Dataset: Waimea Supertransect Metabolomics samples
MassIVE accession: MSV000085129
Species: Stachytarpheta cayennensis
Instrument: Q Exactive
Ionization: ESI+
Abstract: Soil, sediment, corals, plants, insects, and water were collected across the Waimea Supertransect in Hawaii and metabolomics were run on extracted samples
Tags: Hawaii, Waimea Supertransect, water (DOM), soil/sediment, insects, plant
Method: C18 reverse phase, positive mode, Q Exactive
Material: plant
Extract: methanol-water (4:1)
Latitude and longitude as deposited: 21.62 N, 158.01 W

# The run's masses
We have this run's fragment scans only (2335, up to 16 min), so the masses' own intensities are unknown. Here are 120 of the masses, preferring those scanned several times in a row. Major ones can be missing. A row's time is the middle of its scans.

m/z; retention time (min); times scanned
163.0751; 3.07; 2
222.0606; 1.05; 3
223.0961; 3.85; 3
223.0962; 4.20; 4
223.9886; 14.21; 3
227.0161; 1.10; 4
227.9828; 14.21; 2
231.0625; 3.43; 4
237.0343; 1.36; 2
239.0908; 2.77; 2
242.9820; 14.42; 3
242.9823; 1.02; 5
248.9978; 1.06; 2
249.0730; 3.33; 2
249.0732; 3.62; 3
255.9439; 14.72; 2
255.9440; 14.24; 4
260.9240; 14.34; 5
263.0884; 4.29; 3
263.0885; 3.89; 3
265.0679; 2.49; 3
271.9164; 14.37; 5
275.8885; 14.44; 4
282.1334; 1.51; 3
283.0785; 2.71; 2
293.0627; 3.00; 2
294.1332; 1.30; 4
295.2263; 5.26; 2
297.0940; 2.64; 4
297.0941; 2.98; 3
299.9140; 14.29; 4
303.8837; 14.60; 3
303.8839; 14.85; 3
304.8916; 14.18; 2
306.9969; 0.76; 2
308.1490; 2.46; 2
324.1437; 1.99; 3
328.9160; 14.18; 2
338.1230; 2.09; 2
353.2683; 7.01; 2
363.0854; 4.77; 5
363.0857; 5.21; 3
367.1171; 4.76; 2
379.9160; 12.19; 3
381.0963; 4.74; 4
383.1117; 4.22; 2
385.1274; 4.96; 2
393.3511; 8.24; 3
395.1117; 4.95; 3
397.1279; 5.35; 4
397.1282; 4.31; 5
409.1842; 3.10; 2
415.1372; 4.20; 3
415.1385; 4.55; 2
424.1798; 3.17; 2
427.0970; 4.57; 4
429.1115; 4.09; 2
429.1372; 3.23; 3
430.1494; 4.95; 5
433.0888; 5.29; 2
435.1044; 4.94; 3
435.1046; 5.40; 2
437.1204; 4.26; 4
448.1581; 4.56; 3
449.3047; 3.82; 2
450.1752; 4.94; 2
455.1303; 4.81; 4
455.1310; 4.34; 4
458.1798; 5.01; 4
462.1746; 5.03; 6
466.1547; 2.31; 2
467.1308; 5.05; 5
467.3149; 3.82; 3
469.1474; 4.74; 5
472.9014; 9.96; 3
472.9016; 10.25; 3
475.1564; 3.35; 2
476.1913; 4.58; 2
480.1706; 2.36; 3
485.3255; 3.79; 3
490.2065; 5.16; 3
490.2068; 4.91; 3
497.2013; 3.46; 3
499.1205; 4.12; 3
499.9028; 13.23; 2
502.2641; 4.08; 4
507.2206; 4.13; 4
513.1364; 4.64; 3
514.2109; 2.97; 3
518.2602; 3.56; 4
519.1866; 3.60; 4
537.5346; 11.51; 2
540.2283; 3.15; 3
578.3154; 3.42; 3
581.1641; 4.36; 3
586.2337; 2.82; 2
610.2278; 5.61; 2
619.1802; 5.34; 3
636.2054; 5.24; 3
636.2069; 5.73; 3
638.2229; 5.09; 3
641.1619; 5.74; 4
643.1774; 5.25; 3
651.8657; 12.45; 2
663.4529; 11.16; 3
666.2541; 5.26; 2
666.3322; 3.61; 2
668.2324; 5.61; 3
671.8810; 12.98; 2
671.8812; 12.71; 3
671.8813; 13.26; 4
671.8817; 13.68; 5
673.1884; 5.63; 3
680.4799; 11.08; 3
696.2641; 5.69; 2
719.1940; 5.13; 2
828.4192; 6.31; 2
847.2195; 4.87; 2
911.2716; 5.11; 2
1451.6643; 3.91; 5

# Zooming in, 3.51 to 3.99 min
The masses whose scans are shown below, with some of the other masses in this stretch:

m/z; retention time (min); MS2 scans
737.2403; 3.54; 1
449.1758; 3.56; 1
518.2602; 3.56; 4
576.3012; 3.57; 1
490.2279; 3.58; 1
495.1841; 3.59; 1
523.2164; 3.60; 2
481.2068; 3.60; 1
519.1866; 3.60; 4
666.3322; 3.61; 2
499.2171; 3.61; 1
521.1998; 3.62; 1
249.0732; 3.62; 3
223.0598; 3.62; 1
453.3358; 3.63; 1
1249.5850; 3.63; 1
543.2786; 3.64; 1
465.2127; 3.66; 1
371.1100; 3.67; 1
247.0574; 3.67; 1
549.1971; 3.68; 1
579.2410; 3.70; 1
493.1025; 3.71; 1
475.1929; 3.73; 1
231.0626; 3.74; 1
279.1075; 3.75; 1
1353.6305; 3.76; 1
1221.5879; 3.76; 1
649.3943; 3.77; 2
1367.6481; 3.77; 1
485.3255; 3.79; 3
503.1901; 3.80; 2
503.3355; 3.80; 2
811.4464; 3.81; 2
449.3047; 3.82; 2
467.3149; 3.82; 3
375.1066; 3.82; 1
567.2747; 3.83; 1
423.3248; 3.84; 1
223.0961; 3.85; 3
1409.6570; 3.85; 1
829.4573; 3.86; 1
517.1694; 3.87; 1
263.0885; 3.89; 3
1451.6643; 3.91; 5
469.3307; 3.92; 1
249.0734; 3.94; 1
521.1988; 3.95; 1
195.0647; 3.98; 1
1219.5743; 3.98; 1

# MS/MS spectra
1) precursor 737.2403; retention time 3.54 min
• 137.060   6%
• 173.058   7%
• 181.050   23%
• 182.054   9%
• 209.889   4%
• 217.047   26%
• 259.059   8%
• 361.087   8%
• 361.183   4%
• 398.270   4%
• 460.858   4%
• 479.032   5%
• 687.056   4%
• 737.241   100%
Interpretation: Ion C36H42NaO15+, likely [M+Na]+ of C36H42O15; structure open. Likely class: Lignan glycosides.
Peak assignments:
  737.241 = C36H42NaO15+ precursor
  361.183 = C15H30NaO8+
  361.087 = C25H13O3+
  217.047 = C10H10NaO4+
  181.050 = C9H9O4+
  173.058 = C9H10NaO2+
  137.060 = C8H9O2+

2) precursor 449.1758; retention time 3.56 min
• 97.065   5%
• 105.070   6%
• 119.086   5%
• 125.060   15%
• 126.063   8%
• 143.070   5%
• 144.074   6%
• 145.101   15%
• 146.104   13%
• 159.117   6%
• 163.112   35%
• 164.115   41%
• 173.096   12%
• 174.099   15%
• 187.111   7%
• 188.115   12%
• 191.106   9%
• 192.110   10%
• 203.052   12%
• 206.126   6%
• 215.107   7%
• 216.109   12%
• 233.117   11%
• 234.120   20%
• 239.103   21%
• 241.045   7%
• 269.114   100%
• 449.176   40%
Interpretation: Fragments with one fitting formula: 163.112 C11H15O+, 159.117 C12H15+, 143.070 C7H11O3+, 125.060 C7H9O2+, 119.086 C9H11+, 105.070 C8H9+, 97.065 C6H9O+.

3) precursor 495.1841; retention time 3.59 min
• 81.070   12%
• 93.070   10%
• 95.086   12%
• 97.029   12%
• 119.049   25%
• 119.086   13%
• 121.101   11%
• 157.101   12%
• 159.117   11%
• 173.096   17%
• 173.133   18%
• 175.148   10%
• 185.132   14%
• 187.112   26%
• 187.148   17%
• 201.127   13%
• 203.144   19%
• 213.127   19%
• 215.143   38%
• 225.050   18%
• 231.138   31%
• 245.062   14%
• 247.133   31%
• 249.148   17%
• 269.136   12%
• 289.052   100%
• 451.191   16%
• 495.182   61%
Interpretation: Ion formula probably C22H32NaO11+. This scan alone may not settle the call.
Peak assignments:
  495.182 = C22H32NaO11+ precursor
  289.052 = C9H14NaO9+
  269.136 = C12H22NaO5+
  249.148 = C15H21O3+
  247.133 = C15H19O3+
  245.062 = C8H14NaO7+
  231.138 = C15H19O2+
  215.143 = C15H19O+
  213.127 = C15H17O+
  203.144 = C14H19O+
  201.127 = C14H17O+
  187.148 = C14H19+
  187.112 = C13H15O+
  185.132 = C14H17+
  175.148 = C13H19+
  173.133 = C13H17+
  173.096 = C12H13O+
  159.117 = C12H15+
  157.101 = C12H13+
  121.101 = C9H13+
  119.086 = C9H11+
  119.049 = C8H7O+
  97.029 = C5H5O2+
  95.086 = C7H11+
  93.070 = C7H9+
  81.070 = C6H9+

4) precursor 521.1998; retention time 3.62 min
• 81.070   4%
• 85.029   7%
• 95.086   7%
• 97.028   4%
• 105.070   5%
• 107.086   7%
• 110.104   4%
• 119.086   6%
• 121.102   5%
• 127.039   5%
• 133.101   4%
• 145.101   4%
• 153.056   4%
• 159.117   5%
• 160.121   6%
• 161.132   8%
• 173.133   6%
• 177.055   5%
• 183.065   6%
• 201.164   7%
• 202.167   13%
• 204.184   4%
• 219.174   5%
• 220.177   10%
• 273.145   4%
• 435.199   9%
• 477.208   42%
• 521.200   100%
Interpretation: Ion formula probably C24H34NaO11+. This scan alone may not settle the call.
Peak assignments:
  521.200 = C24H34NaO11+ precursor
  435.199 = C21H32NaO8+
  219.174 = C15H23O+
  201.164 = C15H21+
  183.065 = C9H11O4+
  177.055 = C10H9O3+
  173.133 = C13H17+
  161.132 = C12H17+
  159.117 = C12H15+
  153.056 = C8H9O3+
  145.101 = C11H13+
  133.101 = C10H13+
  127.039 = C6H7O3+
  121.102 = C9H13+
  119.086 = C9H11+
  107.086 = C8H11+
  105.070 = C8H9+
  97.028 = C5H5O2+
  95.086 = C7H11+
  85.029 = C4H5O2+
  81.070 = C6H9+

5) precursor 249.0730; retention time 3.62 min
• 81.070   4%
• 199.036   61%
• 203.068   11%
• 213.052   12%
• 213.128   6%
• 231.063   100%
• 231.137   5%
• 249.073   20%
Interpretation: [M+Na]+ of C11H14O5; best candidate, uncertain: Genipin, COC(=O)C1=COC(O)C2C(CO)=CCC12.
Chance of each structure for C11H14O5 [M+Na]+:
  Genipin, COC(=O)C1=COC(O)C2C(CO)=CCC12, p=0.58
  COC(=O)C1=C2CCC(C)=C2C(O)OC1O, p=0.07
  not listed, p=0.35
Peak assignments:
  249.073 = C11H14NaO5+ precursor
  231.063 = C11H12NaO4+
  203.068 = C10H12NaO3+

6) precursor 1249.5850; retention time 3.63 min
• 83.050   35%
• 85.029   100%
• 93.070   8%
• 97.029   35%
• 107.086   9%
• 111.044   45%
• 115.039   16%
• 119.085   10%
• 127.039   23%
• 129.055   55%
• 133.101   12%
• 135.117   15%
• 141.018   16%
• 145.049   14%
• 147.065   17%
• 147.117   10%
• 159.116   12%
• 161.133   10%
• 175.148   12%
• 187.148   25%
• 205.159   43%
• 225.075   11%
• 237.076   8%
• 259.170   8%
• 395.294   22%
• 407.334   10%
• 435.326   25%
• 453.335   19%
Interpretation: Ion formula probably C59H93O28+.
Peak assignments:
  435.326 = C30H43O2+
  395.294 = C27H39O2+
  259.170 = C17H23O2+
  237.076 = C12H13O5+
  225.075 = C11H13O5+
  205.159 = C14H21O+
  187.148 = C14H19+
  175.148 = C13H19+
  161.133 = C12H17+
  159.116 = C12H15+
  147.117 = C11H15+
  147.065 = C6H11O4+
  145.049 = C6H9O4+
  141.018 = C6H5O4+
  135.117 = C10H15+
  133.101 = C10H13+
  129.055 = C6H9O3+
  127.039 = C6H7O3+
  119.085 = C9H11+
  115.039 = C5H7O3+
  111.044 = C6H7O2+
  107.086 = C8H11+
  97.029 = C5H5O2+
  93.070 = C7H9+
  85.029 = C4H5O2+
  83.050 = C5H7O+

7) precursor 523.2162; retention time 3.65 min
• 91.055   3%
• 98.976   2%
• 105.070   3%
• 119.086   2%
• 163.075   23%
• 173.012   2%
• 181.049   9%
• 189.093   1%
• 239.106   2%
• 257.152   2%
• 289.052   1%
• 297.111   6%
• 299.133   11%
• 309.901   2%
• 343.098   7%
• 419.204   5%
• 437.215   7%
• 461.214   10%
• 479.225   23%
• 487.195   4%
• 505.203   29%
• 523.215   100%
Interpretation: Ion formula probably C24H36NaO11+.
Peak assignments:
  523.215 = C24H36NaO11+ precursor
  505.203 = C24H34NaO10+
  479.225 = C23H36NaO9+
  461.214 = C23H34NaO8+
  437.215 = C21H34NaO8+
  419.204 = C21H32NaO7+
  297.111 = C16H18NaO4+
  257.152 = C15H22NaO2+
  239.106 = C16H15O2+
  181.049 = C9H9O4+
  163.075 = C10H11O2+
  119.086 = C9H11+
  105.070 = C8H9+
  91.055 = C7H7+

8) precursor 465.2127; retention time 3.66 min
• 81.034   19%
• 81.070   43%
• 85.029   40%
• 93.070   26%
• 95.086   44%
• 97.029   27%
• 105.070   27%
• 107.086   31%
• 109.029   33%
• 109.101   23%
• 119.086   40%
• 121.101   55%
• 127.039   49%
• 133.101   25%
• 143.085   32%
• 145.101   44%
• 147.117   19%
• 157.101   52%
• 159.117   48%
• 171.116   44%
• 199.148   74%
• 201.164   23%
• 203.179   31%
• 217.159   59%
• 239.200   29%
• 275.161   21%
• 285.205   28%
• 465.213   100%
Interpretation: Candidate ion formulas, none certain: C25H29N4O5+, score 0.51; C24H33O9+, score 0.12. The first would be C25H28N4O5 as [M+H]+. Assuming C25H29N4O5+: fragment formulas: 217.159 C15H21O+, 203.179 C15H23+, 201.164 C15H21+, 199.148 C15H19+, 171.116 C13H15+, 159.117 C12H15+, 157.101 C12H13+, 147.117 C11H15+, 145.101 C11H13+, 143.085 C11H11+, 133.101 C10H13+, 127.039 C6H7O3+, 121.101 C9H13+, 119.086 C9H11+, 109.101 C8H13+, 109.029 C6H5O2+, 107.086 C8H11+, 105.070 C8H9+, 97.029 C5H5O2+, 95.086 C7H11+, 93.070 C7H9+, 85.029 C4H5O2+, 81.070 C6H9+, 81.034 C5H5O+.

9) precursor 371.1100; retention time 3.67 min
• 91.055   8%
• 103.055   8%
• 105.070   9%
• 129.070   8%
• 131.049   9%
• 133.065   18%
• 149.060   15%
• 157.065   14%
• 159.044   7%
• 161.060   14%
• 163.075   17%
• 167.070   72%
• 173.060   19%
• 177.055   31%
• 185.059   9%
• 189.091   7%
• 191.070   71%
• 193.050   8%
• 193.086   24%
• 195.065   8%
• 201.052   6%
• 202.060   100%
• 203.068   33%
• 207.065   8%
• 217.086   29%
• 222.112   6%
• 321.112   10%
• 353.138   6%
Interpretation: Ion formula probably C18H20NaO7+.
Chance of each structure for C18H20O7 [M+Na]+:
  COc1cc(C=CCO)ccc1OC(O)C(O)c1ccc(O)c(O)c1 (in silico), p=0.12
  not listed, p=0.88
Peak assignments:
  217.086 = C13H13O3+
  207.065 = C11H11O4+
  203.068 = C10H12NaO3+
  202.060 = C10H11NaO3+•
  201.052 = C10H10NaO3+
  195.065 = C10H11O4+
  193.086 = C11H13O3+
  193.050 = C10H9O4+
  191.070 = C11H11O3+
  189.091 = C12H13O2+
  185.059 = C12H9O2+
  177.055 = C10H9O3+
  173.060 = C11H9O2+
  167.070 = C9H11O3+
  163.075 = C10H11O2+
  161.060 = C10H9O2+
  159.044 = C10H7O2+
  157.065 = C11H9O+
  149.060 = C9H9O2+
  133.065 = C9H9O+
  131.049 = C9H7O+
  129.070 = C10H9+
  105.070 = C8H9+
  103.055 = C8H7+
  91.055 = C7H7+

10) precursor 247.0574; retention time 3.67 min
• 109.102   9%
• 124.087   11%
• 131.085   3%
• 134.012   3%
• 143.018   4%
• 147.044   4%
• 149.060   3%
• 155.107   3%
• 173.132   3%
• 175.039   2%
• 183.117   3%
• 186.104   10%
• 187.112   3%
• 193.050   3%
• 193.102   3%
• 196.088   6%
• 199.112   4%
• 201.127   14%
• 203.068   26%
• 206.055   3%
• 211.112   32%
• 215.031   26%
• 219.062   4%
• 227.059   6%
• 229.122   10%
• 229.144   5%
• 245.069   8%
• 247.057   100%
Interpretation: Ion C11H12NaO5+, likely [M+Na]+ of C11H12O5; structure open.

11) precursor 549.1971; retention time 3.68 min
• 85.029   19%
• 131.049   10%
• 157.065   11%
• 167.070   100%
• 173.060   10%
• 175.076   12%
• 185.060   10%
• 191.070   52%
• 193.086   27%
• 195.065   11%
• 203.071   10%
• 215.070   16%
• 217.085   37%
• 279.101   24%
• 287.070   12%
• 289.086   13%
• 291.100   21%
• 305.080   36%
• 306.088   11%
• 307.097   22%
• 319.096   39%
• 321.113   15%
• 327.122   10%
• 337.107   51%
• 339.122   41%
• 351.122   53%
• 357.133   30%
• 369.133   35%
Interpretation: [M+H]+ of C27H32O12; a weak lead is COc1cc(C2Oc3c(OC)cc(C=CC=O)cc3C2COC2OC(CO)C(O)C(O)C2O)cc(OC)c1O or something close to it.
Chance of each structure for C27H32O12 [M+H]+:
  COc1cc(C2Oc3c(OC)cc(C=CC=O)cc3C2COC2OC(CO)C(O)C(O)C2O)cc(OC)c1O, p=0.29
  not listed, p=0.71
Peak assignments:
  369.133 = C21H21O6+
  357.133 = C20H21O6+
  351.122 = C21H19O5+
  339.122 = C20H19O5+
  337.107 = C20H17O5+
  321.113 = C20H17O4+
  307.097 = C19H15O4+
  306.088 = C19H14O4+•
  289.086 = C19H13O3+
  287.070 = C19H11O3+
  279.101 = C18H15O3+
  217.085 = C13H13O3+
  215.070 = C13H11O3+
  203.071 = C12H11O3+
  195.065 = C10H11O4+
  193.086 = C11H13O3+
  191.070 = C11H11O3+
  185.060 = C12H9O2+
  175.076 = C11H11O2+
  173.060 = C11H9O2+
  167.070 = C9H11O3+
  157.065 = C11H9O+
  131.049 = C9H7O+
  85.029 = C4H5O2+

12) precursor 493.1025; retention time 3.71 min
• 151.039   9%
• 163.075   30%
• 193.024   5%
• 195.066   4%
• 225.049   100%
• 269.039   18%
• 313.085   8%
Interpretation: Fragments with one fitting formula: 151.039 C8H7O3+.

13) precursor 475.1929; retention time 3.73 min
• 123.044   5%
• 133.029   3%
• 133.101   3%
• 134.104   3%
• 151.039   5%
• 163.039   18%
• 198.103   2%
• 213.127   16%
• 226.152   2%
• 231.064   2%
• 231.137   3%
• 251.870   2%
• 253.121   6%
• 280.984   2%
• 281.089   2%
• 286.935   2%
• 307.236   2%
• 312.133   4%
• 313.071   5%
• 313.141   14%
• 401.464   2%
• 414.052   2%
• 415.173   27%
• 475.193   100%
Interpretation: Ion C23H32NaO9+, likely [M+Na]+ of C23H32O9; structure open.
Peak assignments:
  475.193 = C23H32NaO9+ precursor
  415.173 = C21H28NaO7+
  313.141 = C17H22NaO4+
  312.133 = C17H21NaO4+•
  253.121 = C15H18NaO2+
  231.137 = C13H20NaO2+
  231.064 = C11H12NaO4+
  213.127 = C15H17O+
  163.039 = C9H7O3+
  151.039 = C8H7O3+
  133.101 = C10H13+
  133.029 = C8H5O2+
  123.044 = C7H7O2+

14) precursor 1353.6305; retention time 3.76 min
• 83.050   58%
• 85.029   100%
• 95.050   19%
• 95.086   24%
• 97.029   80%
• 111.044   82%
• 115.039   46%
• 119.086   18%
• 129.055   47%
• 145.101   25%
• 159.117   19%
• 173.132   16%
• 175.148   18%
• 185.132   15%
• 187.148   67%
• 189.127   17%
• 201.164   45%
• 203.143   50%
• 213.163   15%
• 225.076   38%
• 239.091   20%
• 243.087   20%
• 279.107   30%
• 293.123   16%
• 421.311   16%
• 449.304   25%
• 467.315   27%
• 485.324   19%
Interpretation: Ion formula probably C63H101O31+.
Peak assignments:
  467.315 = C30H43O4+
  449.304 = C30H41O3+
  421.311 = C29H41O2+
  293.123 = C12H21O8+
  279.107 = C11H19O8+
  243.087 = C11H15O6+
  239.091 = C12H15O5+
  225.076 = C11H13O5+
  213.163 = C16H21+
  203.143 = C14H19O+
  201.164 = C15H21+
  189.127 = C13H17O+
  187.148 = C14H19+
  185.132 = C14H17+
  175.148 = C13H19+
  173.132 = C13H17+
  159.117 = C12H15+
  145.101 = C11H13+
  129.055 = C6H9O3+
  119.086 = C9H11+
  115.039 = C5H7O3+
  111.044 = C6H7O2+
  97.029 = C5H5O2+
  95.086 = C7H11+
  95.050 = C6H7O+
  85.029 = C4H5O2+
  83.050 = C5H7O+

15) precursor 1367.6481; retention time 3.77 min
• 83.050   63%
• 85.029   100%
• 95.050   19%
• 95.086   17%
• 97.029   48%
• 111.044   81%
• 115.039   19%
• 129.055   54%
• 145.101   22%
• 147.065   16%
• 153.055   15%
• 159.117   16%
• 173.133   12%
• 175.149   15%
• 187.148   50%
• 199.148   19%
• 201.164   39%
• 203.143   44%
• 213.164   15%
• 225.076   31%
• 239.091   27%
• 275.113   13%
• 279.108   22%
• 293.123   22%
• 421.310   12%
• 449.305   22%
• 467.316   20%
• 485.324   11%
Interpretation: Ion formula probably C64H103O31+.
Peak assignments:
  467.316 = C30H43O4+
  449.305 = C30H41O3+
  421.310 = C29H41O2+
  293.123 = C12H21O8+
  279.108 = C11H19O8+
  275.113 = C12H19O7+
  239.091 = C12H15O5+
  225.076 = C11H13O5+
  213.164 = C16H21+
  203.143 = C14H19O+
  201.164 = C15H21+
  199.148 = C15H19+
  187.148 = C14H19+
  175.149 = C13H19+
  173.133 = C13H17+
  159.117 = C12H15+
  153.055 = C8H9O3+
  147.065 = C6H11O4+
  145.101 = C11H13+
  129.055 = C6H9O3+
  115.039 = C5H7O3+
  111.044 = C6H7O2+
  97.029 = C5H5O2+
  95.086 = C7H11+
  95.050 = C6H7O+
  85.029 = C4H5O2+
  83.050 = C5H7O+

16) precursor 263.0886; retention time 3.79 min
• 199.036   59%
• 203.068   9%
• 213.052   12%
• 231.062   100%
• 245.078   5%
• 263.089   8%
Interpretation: Ion formula probably C12H16NaO5+. May be an in-source fragment.
Peak assignments:
  263.089 = C12H16NaO5+ precursor
  245.078 = C12H14NaO4+
  231.062 = C11H12NaO4+
  203.068 = C10H12NaO3+

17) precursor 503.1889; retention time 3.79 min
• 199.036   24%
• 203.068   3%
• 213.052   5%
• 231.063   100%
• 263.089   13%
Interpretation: Ion formula probably C24H32NaO10+.
Peak assignments:
  263.089 = C12H16NaO5+
  231.063 = C11H12NaO4+
  213.052 = C11H10NaO3+
  199.036 = C10H8NaO3+

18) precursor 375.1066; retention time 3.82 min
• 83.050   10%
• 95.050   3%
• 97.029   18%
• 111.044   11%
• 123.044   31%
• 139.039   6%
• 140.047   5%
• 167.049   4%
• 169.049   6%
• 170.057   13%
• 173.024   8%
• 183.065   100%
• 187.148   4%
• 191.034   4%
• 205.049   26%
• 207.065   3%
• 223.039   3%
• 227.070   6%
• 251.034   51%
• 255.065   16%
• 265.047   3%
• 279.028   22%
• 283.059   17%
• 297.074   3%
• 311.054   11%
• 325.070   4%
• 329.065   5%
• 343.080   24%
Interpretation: Ion C19H19O8+, likely [M+H]+ of C19H18O8; structure open.
Peak assignments:
  325.070 = C18H13O6+
  255.065 = C15H11O4+
  227.070 = C14H11O3+
  205.049 = C11H9O4+
  183.065 = C9H11O4+
  170.057 = C8H10O4+•
  169.049 = C8H9O4+
  139.039 = C7H7O3+
  123.044 = C7H7O2+
  111.044 = C6H7O2+
  97.029 = C5H5O2+
  83.050 = C5H7O+

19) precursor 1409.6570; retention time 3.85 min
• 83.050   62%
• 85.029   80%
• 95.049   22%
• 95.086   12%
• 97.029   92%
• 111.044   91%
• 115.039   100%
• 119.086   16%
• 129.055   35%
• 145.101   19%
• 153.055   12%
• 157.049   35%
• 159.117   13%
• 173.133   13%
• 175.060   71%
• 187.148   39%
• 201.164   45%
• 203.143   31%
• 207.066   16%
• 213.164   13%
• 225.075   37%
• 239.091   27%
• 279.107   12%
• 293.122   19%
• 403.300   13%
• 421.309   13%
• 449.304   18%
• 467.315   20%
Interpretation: Fragments with one fitting formula: 173.133 C13H17+, 159.117 C12H15+, 157.049 C7H9O4+, 153.055 C8H9O3+, 145.101 C11H13+, 129.055 C6H9O3+, 119.086 C9H11+, 115.039 C5H7O3+, 111.044 C6H7O2+, 97.029 C5H5O2+, 95.086 C7H11+, 95.049 C6H7O+, 85.029 C4H5O2+, 83.050 C5H7O+.

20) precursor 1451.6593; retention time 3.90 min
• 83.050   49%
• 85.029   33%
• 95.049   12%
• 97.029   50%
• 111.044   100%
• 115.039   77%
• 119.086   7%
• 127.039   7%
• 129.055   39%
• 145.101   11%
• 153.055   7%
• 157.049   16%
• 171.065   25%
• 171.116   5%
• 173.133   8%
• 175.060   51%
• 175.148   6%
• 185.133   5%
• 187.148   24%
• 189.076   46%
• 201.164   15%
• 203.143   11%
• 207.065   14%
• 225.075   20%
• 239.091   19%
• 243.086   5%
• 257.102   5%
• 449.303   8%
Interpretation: Fragments with one fitting formula: 173.133 C13H17+, 171.116 C13H15+, 153.055 C8H9O3+, 145.101 C11H13+, 129.055 C6H9O3+, 127.039 C6H7O3+, 119.086 C9H11+, 115.039 C5H7O3+, 111.044 C6H7O2+, 97.029 C5H5O2+, 95.049 C6H7O+, 85.029 C4H5O2+, 83.050 C5H7O+.

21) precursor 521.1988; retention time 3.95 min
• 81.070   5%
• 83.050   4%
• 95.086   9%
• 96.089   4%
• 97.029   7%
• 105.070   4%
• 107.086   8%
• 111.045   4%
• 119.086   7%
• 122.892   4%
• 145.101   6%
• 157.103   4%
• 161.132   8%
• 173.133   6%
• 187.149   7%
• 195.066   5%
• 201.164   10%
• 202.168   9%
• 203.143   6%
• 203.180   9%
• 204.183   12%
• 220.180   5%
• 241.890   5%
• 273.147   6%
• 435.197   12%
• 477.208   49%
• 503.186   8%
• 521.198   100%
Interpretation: Ion formula probably C24H34NaO11+. This scan alone may not settle the call.

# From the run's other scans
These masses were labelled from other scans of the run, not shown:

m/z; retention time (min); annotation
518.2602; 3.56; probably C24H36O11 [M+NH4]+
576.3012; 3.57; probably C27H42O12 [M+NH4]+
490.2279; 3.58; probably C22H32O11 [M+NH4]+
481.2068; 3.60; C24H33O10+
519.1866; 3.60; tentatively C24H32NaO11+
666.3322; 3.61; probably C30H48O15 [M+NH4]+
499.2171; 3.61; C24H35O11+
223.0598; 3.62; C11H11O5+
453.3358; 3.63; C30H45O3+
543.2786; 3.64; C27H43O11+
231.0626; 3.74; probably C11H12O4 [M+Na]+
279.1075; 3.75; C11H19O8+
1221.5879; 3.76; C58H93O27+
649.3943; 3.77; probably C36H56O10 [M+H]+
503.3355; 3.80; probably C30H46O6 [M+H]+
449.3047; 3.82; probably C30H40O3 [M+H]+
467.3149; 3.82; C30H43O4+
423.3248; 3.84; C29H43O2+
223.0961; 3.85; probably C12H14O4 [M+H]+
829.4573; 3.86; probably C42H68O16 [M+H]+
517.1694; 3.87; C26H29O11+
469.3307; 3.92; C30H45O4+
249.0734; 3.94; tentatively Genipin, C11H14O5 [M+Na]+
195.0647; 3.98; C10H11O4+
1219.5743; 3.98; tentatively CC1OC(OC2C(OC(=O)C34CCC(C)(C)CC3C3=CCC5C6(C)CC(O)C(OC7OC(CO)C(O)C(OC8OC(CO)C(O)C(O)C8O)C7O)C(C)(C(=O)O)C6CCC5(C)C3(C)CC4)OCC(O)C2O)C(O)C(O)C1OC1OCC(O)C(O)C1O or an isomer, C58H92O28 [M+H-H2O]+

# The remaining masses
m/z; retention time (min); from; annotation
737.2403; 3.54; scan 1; probably C36H42O15 [M+Na]+
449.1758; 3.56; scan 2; unknown
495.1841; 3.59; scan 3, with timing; probably [M+Na]+ of the molecule that gives 490.2279 (C22H32O11)
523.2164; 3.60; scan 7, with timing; probably [M+Na]+ of the molecule that gives 518.2602 (C24H36O11)
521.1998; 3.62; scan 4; tentatively C24H34NaO11+
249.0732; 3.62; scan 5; tentatively Genipin, C11H14O5 [M+Na]+
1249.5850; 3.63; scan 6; tentatively C59H93O28+
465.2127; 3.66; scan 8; unknown
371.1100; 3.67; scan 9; tentatively C18H20NaO7+
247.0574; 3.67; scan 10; probably C11H12O5 [M+Na]+
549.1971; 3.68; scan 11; tentatively COc1cc(C2Oc3c(OC)cc(C=CC=O)cc3C2COC2OC(CO)C(O)C(O)C2O)cc(OC)c1O or an isomer, C27H32O12 [M+H]+
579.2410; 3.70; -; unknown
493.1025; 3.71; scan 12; unknown
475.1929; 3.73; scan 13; probably C23H32O9 [M+Na]+
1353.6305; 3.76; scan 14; tentatively C63H101O31+
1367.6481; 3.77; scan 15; tentatively C64H103O31+
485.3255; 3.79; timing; probably [M+H-H2O]+ of the molecule that gives 503.3355 (C30H46O6)
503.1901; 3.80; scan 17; tentatively C24H32NaO10+
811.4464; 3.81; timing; probably [M+H-H2O]+ of the molecule that gives 829.4573 (C42H68O16)
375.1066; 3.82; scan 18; probably C19H18O8 [M+H]+
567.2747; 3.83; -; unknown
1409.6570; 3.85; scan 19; unknown
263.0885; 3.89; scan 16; tentatively C12H16NaO5+
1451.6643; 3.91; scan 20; unknown
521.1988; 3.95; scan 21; tentatively C24H34NaO11+

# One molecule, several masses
- At 3.56 min, 2 masses probably come from one molecule, C24H36O11: 518.2602 [M+NH4]+ and 523.2164 [M+Na]+.
- At 3.58 min, 2 masses probably come from one molecule, C22H32O11: 490.2279 [M+NH4]+ and 495.1841 [M+Na]+.
- At 3.80 min, 2 masses probably come from one molecule, C30H46O6: 503.3355 [M+H]+ and 485.3255 [M+H-H2O]+.
- At 3.86 min, 2 masses probably come from one molecule, C42H68O16: 829.4573 [M+H]+ and 811.4464 [M+H-H2O]+.